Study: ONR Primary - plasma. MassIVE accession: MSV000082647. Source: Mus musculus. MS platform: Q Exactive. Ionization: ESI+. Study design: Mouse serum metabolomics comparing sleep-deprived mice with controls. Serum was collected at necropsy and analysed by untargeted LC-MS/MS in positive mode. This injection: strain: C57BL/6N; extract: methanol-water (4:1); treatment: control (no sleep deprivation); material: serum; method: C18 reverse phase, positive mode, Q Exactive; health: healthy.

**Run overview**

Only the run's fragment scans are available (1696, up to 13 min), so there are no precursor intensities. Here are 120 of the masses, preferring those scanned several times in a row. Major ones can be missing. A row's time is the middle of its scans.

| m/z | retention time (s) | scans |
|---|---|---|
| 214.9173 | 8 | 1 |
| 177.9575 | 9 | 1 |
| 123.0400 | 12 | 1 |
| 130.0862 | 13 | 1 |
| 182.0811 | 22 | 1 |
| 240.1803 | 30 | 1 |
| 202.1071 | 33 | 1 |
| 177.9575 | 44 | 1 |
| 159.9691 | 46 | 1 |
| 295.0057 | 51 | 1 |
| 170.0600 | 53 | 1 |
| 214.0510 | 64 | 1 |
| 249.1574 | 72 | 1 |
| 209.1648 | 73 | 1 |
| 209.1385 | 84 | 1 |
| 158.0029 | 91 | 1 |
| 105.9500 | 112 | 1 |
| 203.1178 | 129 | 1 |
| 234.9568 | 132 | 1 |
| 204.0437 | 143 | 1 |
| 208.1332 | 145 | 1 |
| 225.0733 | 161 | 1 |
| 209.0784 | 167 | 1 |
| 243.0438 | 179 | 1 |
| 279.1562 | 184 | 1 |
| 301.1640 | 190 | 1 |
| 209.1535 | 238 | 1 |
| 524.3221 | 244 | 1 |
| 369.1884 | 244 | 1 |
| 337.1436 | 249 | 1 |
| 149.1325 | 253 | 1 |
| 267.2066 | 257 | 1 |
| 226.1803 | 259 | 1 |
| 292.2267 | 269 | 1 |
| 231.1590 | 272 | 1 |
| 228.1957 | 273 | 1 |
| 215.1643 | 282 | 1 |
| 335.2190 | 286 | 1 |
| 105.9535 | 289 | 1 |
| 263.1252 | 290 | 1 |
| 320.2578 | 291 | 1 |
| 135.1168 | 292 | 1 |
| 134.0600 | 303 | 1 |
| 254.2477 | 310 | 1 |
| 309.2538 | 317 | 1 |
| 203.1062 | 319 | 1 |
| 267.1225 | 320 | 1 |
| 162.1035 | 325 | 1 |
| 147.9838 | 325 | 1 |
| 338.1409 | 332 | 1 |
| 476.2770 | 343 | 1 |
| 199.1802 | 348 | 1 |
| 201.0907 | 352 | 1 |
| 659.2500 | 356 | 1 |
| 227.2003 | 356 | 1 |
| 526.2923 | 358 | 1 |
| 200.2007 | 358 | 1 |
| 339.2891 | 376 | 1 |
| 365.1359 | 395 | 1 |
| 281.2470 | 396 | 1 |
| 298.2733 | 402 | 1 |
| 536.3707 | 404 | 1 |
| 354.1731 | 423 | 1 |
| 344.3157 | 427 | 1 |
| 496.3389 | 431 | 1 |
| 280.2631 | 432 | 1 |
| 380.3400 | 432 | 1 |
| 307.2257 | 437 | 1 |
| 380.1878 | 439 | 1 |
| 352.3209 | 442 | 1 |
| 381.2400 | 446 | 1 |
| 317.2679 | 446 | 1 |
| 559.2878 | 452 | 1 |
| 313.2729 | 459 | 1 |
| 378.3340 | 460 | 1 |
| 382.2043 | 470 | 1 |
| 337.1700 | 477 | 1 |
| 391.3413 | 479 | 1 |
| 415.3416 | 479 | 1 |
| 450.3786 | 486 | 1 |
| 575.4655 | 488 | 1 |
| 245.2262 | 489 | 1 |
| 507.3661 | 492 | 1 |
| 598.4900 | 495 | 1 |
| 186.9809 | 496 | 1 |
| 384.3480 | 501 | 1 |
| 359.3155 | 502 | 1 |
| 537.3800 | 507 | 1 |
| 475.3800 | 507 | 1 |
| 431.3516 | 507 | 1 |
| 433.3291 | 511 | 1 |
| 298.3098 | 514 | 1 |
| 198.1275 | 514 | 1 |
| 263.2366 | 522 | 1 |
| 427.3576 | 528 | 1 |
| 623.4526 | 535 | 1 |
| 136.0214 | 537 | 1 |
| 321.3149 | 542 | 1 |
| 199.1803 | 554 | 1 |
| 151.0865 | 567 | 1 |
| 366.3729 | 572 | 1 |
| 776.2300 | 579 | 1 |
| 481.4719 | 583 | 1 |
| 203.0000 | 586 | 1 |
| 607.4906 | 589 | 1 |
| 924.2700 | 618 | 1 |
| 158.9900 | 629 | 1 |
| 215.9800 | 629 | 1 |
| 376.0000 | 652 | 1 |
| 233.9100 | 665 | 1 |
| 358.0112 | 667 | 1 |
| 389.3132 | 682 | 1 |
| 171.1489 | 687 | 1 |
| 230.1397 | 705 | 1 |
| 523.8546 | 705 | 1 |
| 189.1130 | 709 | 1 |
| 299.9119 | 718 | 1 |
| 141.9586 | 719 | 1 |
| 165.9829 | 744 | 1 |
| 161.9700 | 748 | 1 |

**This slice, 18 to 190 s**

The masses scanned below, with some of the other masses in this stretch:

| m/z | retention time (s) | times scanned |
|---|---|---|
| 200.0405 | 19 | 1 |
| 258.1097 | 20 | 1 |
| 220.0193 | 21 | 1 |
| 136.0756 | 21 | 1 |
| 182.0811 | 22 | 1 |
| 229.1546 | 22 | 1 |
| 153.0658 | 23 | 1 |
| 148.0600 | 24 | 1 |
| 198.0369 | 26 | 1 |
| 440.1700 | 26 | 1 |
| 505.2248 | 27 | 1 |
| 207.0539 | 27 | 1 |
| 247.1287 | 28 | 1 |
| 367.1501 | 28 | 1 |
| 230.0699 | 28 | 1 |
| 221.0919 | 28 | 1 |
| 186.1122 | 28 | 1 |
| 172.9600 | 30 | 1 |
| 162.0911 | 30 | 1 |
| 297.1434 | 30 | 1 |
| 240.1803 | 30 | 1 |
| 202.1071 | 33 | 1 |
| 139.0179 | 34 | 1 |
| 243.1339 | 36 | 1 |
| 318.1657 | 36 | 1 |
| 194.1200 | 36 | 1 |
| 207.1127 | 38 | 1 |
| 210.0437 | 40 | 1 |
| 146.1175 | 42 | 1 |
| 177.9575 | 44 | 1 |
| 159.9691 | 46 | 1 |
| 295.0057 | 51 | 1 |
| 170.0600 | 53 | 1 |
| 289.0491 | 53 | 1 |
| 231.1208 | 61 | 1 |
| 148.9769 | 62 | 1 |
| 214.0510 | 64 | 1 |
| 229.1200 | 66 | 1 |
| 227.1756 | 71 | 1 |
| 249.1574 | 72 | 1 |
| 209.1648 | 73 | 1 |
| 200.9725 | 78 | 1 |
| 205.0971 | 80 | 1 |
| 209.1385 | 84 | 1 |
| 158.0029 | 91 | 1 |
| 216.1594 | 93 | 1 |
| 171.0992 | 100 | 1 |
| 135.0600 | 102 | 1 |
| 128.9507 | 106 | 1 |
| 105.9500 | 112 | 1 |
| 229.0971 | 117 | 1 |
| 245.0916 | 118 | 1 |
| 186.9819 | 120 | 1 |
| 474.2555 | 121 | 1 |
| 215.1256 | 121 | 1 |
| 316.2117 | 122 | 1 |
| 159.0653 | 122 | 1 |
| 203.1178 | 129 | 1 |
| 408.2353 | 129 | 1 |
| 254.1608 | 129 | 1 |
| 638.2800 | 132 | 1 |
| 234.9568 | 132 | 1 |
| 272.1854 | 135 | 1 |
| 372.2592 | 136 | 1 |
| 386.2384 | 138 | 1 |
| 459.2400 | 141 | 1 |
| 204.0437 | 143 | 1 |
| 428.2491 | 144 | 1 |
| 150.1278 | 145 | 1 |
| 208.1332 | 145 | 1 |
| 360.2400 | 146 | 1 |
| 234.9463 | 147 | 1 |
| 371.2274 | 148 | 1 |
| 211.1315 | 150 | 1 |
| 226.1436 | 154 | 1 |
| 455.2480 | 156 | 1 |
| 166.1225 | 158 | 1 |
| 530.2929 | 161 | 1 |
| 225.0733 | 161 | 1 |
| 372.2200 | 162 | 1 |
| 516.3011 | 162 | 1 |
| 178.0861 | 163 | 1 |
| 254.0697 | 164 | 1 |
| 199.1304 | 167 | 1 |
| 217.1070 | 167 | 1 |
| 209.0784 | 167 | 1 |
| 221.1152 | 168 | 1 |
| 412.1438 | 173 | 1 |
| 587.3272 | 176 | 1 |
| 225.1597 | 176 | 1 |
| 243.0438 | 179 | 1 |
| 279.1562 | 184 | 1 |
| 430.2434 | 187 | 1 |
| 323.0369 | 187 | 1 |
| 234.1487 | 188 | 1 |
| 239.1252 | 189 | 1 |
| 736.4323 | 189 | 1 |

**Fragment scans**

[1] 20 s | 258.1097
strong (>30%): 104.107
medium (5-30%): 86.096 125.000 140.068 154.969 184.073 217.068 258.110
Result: Glycero-3-phosphocholine, C8H21NO6P, [M]+, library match (level 2). SMILES C[N+](C)(C)CCOP(=O)(O)OCC(O)CO Regioisomers cannot be ruled out by MS2.
Peaks: m/z 86.096 C5H12N+; m/z 104.107 C5H14NO+; m/z 125.000 C2H6O4P+; m/z 184.073 C5H15NO4P+ (C3H6O2 lost); m/z 258.110 precursor

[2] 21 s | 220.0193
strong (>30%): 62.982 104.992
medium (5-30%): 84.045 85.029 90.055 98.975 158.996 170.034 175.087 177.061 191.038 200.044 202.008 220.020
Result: Precursor loses H2O to 202.008. Formula: undetermined. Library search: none.

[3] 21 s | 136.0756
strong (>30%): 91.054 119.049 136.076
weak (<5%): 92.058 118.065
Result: Composition C8H10NO+; not identified further. May be an in-source fragment. Estimated probability 1.00.
Peaks: m/z 91.054 C7H7+ (CH3NO lost); m/z 118.065 C8H8N+ (H2O lost); m/z 119.049 C8H7O+ (NH3 lost); m/z 136.076 precursor

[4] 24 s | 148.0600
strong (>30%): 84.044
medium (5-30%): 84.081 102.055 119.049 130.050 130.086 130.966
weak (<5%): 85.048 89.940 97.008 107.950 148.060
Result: glutamic acid, C5H9NO4, [M+H]+, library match (level 2). SMILES NC(CCC(=O)O)C(=O)O.
Peaks: m/z 84.044 C4H6NO+ (CH2O2 + H2O lost); m/z 102.055 C4H8NO2+ (CH2O2 lost); m/z 130.050 C5H8NO3+ (H2O lost); m/z 148.060 precursor

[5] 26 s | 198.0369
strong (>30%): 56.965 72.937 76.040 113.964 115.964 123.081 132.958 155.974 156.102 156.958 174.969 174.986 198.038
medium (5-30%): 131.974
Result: Reads as inorganic or metal-containing ion. Estimated probability 0.80.

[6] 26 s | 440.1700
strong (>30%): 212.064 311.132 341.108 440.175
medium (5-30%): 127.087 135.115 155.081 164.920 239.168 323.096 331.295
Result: Fragments with one fitting formula: 155.081 C7H11N2O2+, 127.087 C6H11N2O+. Formula: undetermined. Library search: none.

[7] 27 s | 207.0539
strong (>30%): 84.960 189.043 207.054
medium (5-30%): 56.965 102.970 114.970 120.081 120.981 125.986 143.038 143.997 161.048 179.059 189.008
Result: Reads as calcium adduct ion (CaC6H15O5+). Estimated probability 0.84.

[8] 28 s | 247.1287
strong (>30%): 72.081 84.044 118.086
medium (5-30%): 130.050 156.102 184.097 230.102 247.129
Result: [M+H]+ of C10H18N2O5, probably gamma-glutamylvaline, CC(C)C(NC(=O)CCC(N)C(=O)O)C(=O)O. Estimated probability 0.71. Likely class: Carboxylic acids and derivatives.
Peaks: m/z 72.081 C4H10N+ valine immonium; m/z 84.044 C4H6NO+; m/z 118.086 C5H12NO2+; m/z 130.050 C5H8NO3+; m/z 156.102 C8H14NO2+ (C2H5NO3 lost); m/z 184.097 C9H14NO3+ (CH5NO2 lost); m/z 230.102 C10H16NO5+ (NH3 lost); m/z 247.129 precursor
Possible structures for C10H18N2O5 [M+H]+ (probability): 0.71 gamma-glutamylvaline, CC(C)C(NC(=O)CCC(N)C(=O)O)C(=O)O; 0.04 2-amino-5-[[(1S)-1-carboxybutyl]amino]-5-oxopentanoic acid, CCCC(NC(=O)CCC(N)C(=O)O)C(=O)O; 0.25 not listed

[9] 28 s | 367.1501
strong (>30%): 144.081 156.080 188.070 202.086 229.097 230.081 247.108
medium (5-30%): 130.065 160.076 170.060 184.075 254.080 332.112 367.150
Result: Likely 1-beta-D-Glucopyranosyl-L-tryptophan, NC(Cc1cn(C2OC(CO)C(O)C(O)C2O)c2ccccc12)C(=O)O or a close isomer (C17H22N2O7, [M+H]+). Estimated probability 0.74.
Peaks: m/z 130.065 C9H8N+; m/z 144.081 C10H10N+; m/z 156.080 C11H10N+; m/z 160.076 C10H10NO+; m/z 170.060 C11H8NO+; m/z 184.075 C12H10NO+; m/z 188.070 C11H10NO2+; m/z 202.086 C12H12NO2+; m/z 229.097 C13H13N2O2+; m/z 230.081 C13H12NO3+; m/z 247.108 C13H15N2O3+; m/z 332.112 C17H18NO6+ (H2O + NH3 lost); m/z 367.150 precursor

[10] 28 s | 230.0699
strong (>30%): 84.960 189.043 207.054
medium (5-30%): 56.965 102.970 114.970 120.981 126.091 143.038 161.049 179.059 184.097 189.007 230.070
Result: Reads as calcium adduct ion (CaC8H16NO4+). Estimated probability 0.73.

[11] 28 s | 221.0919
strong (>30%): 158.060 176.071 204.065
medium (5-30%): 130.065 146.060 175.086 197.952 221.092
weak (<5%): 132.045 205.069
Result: Tentatively Oxindolylalanine, NC(CC1C(=O)Nc2ccccc21)C(=O)O (C11H12N2O3, [M+H]+). Estimated probability 0.59.
Peaks: m/z 130.065 C9H8N+ (C2H5NO3 lost); m/z 146.060 C9H8NO+ (C2H5NO2 lost); m/z 158.060 C10H8NO+ (CH5NO2 lost); m/z 175.086 C10H11N2O+ (CH2O2 lost); m/z 176.071 C10H10NO2+ (CH3NO lost); m/z 204.065 C11H10NO3+ (NH3 lost); m/z 221.092 precursor
Possible structures for C11H12N2O3 [M+H]+ (probability): 0.59 Oxindolylalanine, NC(CC1C(=O)Nc2ccccc21)C(=O)O; 0.04 2-amino-3-(5-hydroxy-1H-indol-4-yl)propanoic acid, NC(Cc1c(O)ccc2[nH]ccc12)C(=O)O; 0.03 3-(4-oxo-2,3-dihydro-1H-quinazolin-2-yl)propanoic acid, O=C(O)CCC1NC(=O)c2ccccc2N1; 0.34 not listed

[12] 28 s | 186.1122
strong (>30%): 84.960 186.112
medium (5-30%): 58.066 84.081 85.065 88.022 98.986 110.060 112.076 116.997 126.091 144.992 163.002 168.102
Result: Composition C9H16NO3+; not identified further. Another ion of the same compound would help confirm this.

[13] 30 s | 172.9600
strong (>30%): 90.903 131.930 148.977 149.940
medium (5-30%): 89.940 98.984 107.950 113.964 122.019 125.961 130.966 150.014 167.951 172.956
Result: Reads as inorganic or metal-containing ion. Estimated probability 0.80.

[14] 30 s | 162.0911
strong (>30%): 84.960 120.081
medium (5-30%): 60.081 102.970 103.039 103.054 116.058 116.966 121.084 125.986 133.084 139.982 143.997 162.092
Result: Ion formula probably C10H12NO+.

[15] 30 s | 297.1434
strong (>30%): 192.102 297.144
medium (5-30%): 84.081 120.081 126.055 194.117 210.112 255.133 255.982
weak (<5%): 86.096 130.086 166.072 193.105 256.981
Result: Likely formula C14H20N2O5 ([M+H]+, ion C14H21N2O5+). Estimated probability 0.83. Likely class: Carboxylic acids and derivatives.
Peaks: m/z 84.081 C5H10N+; m/z 86.096 C5H12N+; m/z 120.081 C8H10N+; m/z 126.055 C6H8NO2+; m/z 130.086 C6H12NO2+; m/z 192.102 C11H14NO2+; m/z 194.117 C11H16NO2+; m/z 210.112 C11H16NO3+ (C3H5NO2 lost); m/z 255.133 C12H19N2O4+ (C2H2O lost); m/z 297.144 precursor
Possible structures for C14H20N2O5 [M+H]+ (probability): 0.10 CC(=O)NC(CCCCn1cc(O)c(=O)cc1C)C(=O)O (in silico); 0.05 CC(=O)NC(CCCCn1ccc(=O)c(O)c1C)C(=O)O (in silico); 0.03 CC(=O)NC(CCCCNCC(=O)c1ccco1)C(=O)O (in silico); 0.82 not listed

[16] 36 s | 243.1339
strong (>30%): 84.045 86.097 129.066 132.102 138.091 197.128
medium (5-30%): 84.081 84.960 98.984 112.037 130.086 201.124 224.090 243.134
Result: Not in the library, but it fragments like Pyroglutamylvaline (CC(C)C(NC(=O)C1CCC(=O)N1)C(=O)O) offset by +14.0157 = +CH2. 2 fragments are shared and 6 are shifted. Ion C11H19N2O4+, neutral C11H18N2O4. The link is tentative.
Peaks: m/z 84.045 C4H6NO+; m/z 84.081 C5H10N+; m/z 86.097 C5H12N+; m/z 129.066 C5H9N2O2+; m/z 130.086 C6H12NO2+; m/z 132.102 C6H14NO2+; m/z 138.091 C8H12NO+; m/z 197.128 C10H17N2O2+ (CH2O2 lost); m/z 243.134 precursor

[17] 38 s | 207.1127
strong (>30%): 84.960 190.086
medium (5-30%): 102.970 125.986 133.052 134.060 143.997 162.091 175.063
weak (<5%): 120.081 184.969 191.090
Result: Composition C11H15N2O2+; not identified further. Another ion of the same compound would help confirm this. Estimated probability 0.92.
Peaks: m/z 120.081 C8H10N+ (C3H5NO2 lost); m/z 134.060 C8H8NO+ (C3H7NO lost); m/z 162.091 C10H12NO+ (CH3NO lost); m/z 190.086 C11H12NO2+ (NH3 lost)

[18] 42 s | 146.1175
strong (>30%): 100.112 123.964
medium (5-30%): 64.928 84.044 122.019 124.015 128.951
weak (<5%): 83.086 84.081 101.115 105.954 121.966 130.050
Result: Composition C7H16NO2+; not identified further. Estimated probability 1.00.
Peaks: m/z 83.086 C6H11+ (CH5NO2 lost); m/z 84.044 C4H6NO+; m/z 84.081 C5H10N+ (C2H6O2 lost); m/z 100.112 C6H14N+ (CH2O2 lost)

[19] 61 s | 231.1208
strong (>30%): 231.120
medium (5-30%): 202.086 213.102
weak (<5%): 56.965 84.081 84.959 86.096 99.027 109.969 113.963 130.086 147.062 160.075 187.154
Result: Ion formula probably C9H20NaO5+. Another ion of the same compound would help confirm this.

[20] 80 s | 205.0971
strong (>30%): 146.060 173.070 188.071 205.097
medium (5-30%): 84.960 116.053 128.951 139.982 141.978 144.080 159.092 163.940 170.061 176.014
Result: Composition C11H13N2O2+; not identified further. Estimated probability 1.00.
Peaks: m/z 144.080 C10H10N+ (CH3NO2 lost); m/z 146.060 C9H8NO+ (C2H5NO lost); m/z 159.092 C10H11N2+ (CH2O2 lost); m/z 173.070 C10H9N2O+ (CH4O lost); m/z 188.071 C11H10NO2+ (NH3 lost); m/z 205.097 precursor

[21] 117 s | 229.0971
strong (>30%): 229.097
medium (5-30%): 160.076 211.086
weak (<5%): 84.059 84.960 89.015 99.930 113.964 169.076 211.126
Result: Composition C13H13N2O2+; not identified further. Estimated probability 0.99.
Peaks: m/z 160.076 C10H10NO+ (C3H3NO lost); m/z 169.076 C11H9N2+ (C2H4O2 lost); m/z 211.086 C13H11N2O+ (H2O lost); m/z 229.097 precursor
Possible structures for C13H12N2O2 [M+H]+ (probability): 0.10 CC(=O)C1=NCCc2c1[nH]c1cc(O)ccc21 (in silico); 0.90 not listed

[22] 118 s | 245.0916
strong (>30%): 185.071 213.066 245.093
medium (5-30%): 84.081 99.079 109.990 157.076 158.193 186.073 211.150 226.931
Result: Likely formula C13H12N2O3 ([M+H]+, ion C13H13N2O3+). Estimated probability 0.76.
Peaks: m/z 157.076 C10H9N2+ (C3H4O3 lost); m/z 185.071 C11H9N2O+ (C2H4O2 lost); m/z 213.066 C12H9N2O2+ (CH4O lost); m/z 245.093 precursor

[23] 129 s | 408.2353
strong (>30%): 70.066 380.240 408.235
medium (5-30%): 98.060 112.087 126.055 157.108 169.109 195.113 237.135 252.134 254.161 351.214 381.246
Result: Likely formula C18H29N7O4 ([M+H]+, ion C18H30N7O4+). Estimated probability 0.98.
Peaks: m/z 70.066 C4H8N+; m/z 98.060 C5H8NO+; m/z 112.087 C5H10N3+; m/z 126.055 C6H8NO2+; m/z 157.108 C6H13N4O+; m/z 169.109 C7H13N4O+; m/z 195.113 C10H15N2O2+; m/z 237.135 C11H17N4O2+; m/z 252.134 C12H18N3O3+; m/z 254.161 C11H20N5O2+; m/z 351.214 C16H27N6O3+ (C2H3NO lost); m/z 380.240 C17H30N7O3+ (CO lost); m/z 408.235 precursor
Possible structures for C18H29N7O4 [M+H]+ (probability): 0.14 N=C(N)NCCCC1NC(=O)C2CCCN2C(=O)C2CCCN2C(=O)CNC1=O (in silico); 0.05 N=C(N)NCCCC1NC(=O)CNC(=O)C2CCCN2C(=O)C2CCCN2C1=O (in silico); 0.81 not listed

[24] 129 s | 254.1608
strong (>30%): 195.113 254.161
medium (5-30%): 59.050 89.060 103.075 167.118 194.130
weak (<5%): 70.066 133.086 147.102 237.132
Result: Composition C11H20N5O2+; not identified further. Estimated probability 0.92. Likely class: Carboxylic acids and derivatives.
Peaks: m/z 59.050 C3H7O+; m/z 70.066 C4H8N+; m/z 103.075 C5H11O2+; m/z 167.118 C9H15N2O+ (C2H5N3O lost); m/z 194.130 C10H16N3O+ (CH4N2O lost); m/z 195.113 C10H15N2O2+ (CH5N3 lost); m/z 254.161 precursor

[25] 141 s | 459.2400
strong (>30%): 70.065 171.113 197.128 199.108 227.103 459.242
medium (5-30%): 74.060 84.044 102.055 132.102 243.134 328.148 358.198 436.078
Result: Fragments with one fitting formula: 171.113 C8H15N2O2+, 132.102 C6H14NO2+, 102.055 C4H8NO2+, 84.044 C4H6NO+, 74.060 C3H8NO+, 70.065 C4H8N+. Often a marker: 70.065 (proline immonium); isomers are possible. Formula: undetermined. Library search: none.

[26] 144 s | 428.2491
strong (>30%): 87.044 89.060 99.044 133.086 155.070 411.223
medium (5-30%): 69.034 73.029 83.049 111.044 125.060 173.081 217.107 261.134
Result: Likely formula C18H34O10 ([M+NH4]+, ion C18H38NO10+). Estimated probability 0.96.
Peaks: m/z 69.034 C4H5O+; m/z 73.029 C3H5O2+; m/z 83.049 C5H7O+; m/z 87.044 C4H7O2+; m/z 89.060 C4H9O2+; m/z 99.044 C5H7O2+; m/z 111.044 C6H7O2+; m/z 125.060 C7H9O2+; m/z 133.086 C6H13O3+; m/z 155.070 C8H11O3+; m/z 173.081 C8H13O4+; m/z 217.107 C10H17O5+; m/z 411.223 C18H35O10+ (NH3 lost)

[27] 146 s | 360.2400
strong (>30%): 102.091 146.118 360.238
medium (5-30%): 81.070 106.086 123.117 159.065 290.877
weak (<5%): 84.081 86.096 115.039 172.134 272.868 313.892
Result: Fragments with one fitting formula: 146.118 C7H16NO2+, 123.117 C9H15+, 106.086 C4H12NO2+, 102.091 C5H12NO+, 81.070 C6H9+. Formula: undetermined. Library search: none.

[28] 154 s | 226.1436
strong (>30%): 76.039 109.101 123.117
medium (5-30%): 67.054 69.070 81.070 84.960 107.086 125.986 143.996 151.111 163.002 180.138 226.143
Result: Composition C12H20NO3+; not identified further. Estimated probability 1.00.
Peaks: m/z 67.054 C5H7+; m/z 69.070 C5H9+; m/z 76.039 C2H6NO2+; m/z 81.070 C6H9+; m/z 107.086 C8H11+; m/z 109.101 C8H13+; m/z 123.117 C9H15+; m/z 151.111 C10H15O+ (C2H5NO2 lost); m/z 180.138 C11H18NO+ (CH2O2 lost); m/z 226.143 precursor

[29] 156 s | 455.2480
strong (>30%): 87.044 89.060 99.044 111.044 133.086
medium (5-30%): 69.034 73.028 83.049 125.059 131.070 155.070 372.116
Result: Composition C20H39O11+; not identified further. Estimated probability 0.94.
Peaks: m/z 69.034 C4H5O+; m/z 73.028 C3H5O2+; m/z 83.049 C5H7O+; m/z 87.044 C4H7O2+; m/z 89.060 C4H9O2+; m/z 99.044 C5H7O2+; m/z 111.044 C6H7O2+; m/z 125.059 C7H9O2+; m/z 131.070 C6H11O3+; m/z 133.086 C6H13O3+; m/z 155.070 C8H11O3+

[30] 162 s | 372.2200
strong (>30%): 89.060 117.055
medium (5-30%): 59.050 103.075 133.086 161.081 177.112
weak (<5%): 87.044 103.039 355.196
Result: Formula C19H33NO4S ([M+H]+), rings plus double bonds: 4. No structure assigned.
Peaks: m/z 59.050 C3H7O+; m/z 103.039 C4H7O3+; m/z 103.075 C5H11O2+; m/z 117.055 C5H9O3+; m/z 161.081 C7H13O4+

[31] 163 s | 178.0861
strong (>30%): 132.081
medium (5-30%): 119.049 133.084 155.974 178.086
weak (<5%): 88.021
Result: Likely formula C10H11NO2 ([M+H]+, ion C10H12NO2+). Estimated probability 0.94.
Peaks: m/z 119.049 C8H7O+ (C2H5NO lost); m/z 132.081 C9H10N+ (CH2O2 lost); m/z 178.086 precursor
Possible structures for C10H11NO2 [M+H]+ (probability): 0.12 1,2,3,4-Tetrahydroisoquinoline-3-carboxylic acid, O=C(O)C1Cc2ccccc2CN1; 0.03 O=C(O)C1NCCc2ccccc21; 0.85 not listed

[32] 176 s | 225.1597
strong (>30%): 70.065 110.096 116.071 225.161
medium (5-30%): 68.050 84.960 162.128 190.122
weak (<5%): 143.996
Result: Composition C12H21N2O2+; not identified further. Estimated probability 0.99.
Peaks: m/z 68.050 C4H6N+; m/z 70.065 C4H8N+; m/z 110.096 C7H12N+; m/z 116.071 C5H10NO2+; m/z 162.128 C11H16N+ (CH5NO2 lost); m/z 190.122 C12H16NO+ (H2O + NH3 lost); m/z 225.161 precursor

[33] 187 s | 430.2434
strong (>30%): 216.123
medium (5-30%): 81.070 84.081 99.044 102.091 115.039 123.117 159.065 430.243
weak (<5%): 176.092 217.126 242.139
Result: Composition C21H36NO8+; not identified further. Estimated probability 0.99.
Peaks: m/z 81.070 C6H9+; m/z 84.081 C5H10N+; m/z 99.044 C5H7O2+; m/z 102.091 C5H12NO+; m/z 115.039 C5H7O3+; m/z 123.117 C9H15+; m/z 159.065 C7H11O4+; m/z 176.092 C7H14NO4+; m/z 216.123 C10H18NO4+; m/z 430.243 precursor

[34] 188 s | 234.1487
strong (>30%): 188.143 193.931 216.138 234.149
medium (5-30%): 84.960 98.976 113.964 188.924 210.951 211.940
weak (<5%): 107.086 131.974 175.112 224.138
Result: Composition C14H20NO2+; not identified further. Estimated probability 0.99.
Peaks: m/z 175.112 C12H15O+ (C2H5NO lost); m/z 188.143 C13H18N+ (CH2O2 lost); m/z 216.138 C14H18NO+ (H2O lost); m/z 234.149 precursor

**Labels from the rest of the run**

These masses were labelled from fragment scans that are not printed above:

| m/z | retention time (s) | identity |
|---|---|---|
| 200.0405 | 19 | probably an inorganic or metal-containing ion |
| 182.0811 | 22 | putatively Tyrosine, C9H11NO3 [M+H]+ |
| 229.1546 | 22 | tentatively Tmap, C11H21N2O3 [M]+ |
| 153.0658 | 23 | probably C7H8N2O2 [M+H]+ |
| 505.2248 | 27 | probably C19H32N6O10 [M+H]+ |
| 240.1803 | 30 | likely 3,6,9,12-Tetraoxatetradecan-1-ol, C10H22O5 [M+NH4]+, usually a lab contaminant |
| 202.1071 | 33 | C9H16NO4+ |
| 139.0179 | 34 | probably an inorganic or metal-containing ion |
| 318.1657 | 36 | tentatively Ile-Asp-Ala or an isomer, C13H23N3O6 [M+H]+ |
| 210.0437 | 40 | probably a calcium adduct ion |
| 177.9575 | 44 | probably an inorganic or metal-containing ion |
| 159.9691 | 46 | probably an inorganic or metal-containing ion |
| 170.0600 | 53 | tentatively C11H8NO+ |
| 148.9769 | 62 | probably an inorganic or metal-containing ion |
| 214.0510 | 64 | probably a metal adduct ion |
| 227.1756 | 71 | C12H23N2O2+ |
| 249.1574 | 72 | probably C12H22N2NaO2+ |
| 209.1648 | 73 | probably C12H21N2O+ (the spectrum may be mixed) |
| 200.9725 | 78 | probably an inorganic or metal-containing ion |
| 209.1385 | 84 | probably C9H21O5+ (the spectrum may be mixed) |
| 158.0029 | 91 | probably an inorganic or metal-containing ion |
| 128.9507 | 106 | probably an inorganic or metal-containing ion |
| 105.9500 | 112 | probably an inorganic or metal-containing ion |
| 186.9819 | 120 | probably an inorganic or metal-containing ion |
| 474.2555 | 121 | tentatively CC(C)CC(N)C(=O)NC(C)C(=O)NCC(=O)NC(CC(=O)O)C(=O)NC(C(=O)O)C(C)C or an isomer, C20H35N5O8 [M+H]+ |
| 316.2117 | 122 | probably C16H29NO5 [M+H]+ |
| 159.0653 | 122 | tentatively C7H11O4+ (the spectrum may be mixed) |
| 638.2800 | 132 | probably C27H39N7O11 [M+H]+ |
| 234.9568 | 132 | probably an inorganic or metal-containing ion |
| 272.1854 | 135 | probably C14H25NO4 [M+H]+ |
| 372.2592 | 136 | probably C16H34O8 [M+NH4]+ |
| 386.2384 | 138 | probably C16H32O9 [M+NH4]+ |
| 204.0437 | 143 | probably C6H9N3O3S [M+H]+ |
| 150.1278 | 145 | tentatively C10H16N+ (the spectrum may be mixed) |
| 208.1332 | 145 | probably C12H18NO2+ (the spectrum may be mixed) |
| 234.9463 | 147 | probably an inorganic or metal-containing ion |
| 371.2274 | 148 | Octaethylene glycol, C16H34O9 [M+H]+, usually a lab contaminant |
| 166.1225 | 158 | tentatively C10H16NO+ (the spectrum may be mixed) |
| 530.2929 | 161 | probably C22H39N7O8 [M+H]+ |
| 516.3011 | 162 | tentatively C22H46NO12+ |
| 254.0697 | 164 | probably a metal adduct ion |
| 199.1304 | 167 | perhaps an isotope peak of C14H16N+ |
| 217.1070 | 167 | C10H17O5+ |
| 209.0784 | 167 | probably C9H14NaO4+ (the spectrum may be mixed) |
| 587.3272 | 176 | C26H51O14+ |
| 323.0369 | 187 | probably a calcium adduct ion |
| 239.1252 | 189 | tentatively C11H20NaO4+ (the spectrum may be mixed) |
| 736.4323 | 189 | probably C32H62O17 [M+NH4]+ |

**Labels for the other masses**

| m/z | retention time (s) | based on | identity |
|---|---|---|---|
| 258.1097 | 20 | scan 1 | putatively Glycero-3-phosphocholine, C8H21NO6P [M]+ |
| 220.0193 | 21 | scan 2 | unassigned |
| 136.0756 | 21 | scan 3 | C8H10NO+ |
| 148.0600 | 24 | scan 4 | putatively glutamic acid, C5H9NO4 [M+H]+ |
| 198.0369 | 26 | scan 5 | probably an inorganic or metal-containing ion |
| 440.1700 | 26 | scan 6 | unassigned |
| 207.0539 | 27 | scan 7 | probably a calcium adduct ion |
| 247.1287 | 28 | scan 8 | likely gamma-glutamylvaline, C10H18N2O5 [M+H]+ |
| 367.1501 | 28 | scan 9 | likely 1-beta-D-Glucopyranosyl-L-tryptophan or an isomer, C17H22N2O7 [M+H]+ |
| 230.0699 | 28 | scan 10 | probably a calcium adduct ion |
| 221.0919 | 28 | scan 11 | tentatively Oxindolylalanine, C11H12N2O3 [M+H]+ |
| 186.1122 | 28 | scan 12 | probably C9H16NO3+ |
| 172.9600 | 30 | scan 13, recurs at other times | probably an inorganic or metal-containing ion (perhaps background, or a peak's tail) |
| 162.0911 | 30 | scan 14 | tentatively C10H12NO+ |
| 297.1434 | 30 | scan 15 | probably C14H20N2O5 [M+H]+ |
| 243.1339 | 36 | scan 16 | C11H19N2O4+ |
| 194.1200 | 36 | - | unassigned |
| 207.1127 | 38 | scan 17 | probably C11H15N2O2+ |
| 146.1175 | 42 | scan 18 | C7H16NO2+ |
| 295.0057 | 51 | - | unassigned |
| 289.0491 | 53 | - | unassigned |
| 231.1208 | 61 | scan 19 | tentatively C9H20NaO5+ |
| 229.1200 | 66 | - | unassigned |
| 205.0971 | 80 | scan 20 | C11H13N2O2+ |
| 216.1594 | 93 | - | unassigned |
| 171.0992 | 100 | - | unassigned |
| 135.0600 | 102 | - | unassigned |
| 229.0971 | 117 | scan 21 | C13H13N2O2+ |
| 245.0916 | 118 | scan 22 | probably C13H12N2O3 [M+H]+ |
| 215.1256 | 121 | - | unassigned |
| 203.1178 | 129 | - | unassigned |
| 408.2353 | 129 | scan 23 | probably C18H29N7O4 [M+H]+ |
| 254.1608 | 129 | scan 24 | C11H20N5O2+ |
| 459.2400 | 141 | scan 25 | unassigned |
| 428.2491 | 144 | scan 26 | probably C18H34O10 [M+NH4]+ |
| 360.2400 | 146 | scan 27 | unassigned |
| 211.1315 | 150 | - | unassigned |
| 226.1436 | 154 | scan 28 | C12H20NO3+ |
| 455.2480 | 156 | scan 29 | C20H39O11+ |
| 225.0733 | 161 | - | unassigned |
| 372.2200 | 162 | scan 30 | probably C19H33NO4S [M+H]+ |
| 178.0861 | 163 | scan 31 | probably C10H11NO2 [M+H]+ |
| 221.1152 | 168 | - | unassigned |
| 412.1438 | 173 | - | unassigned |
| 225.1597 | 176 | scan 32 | C12H21N2O2+ |
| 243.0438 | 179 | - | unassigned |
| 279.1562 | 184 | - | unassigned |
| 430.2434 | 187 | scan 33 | C21H36NO8+ |
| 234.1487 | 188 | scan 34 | C14H20NO2+ |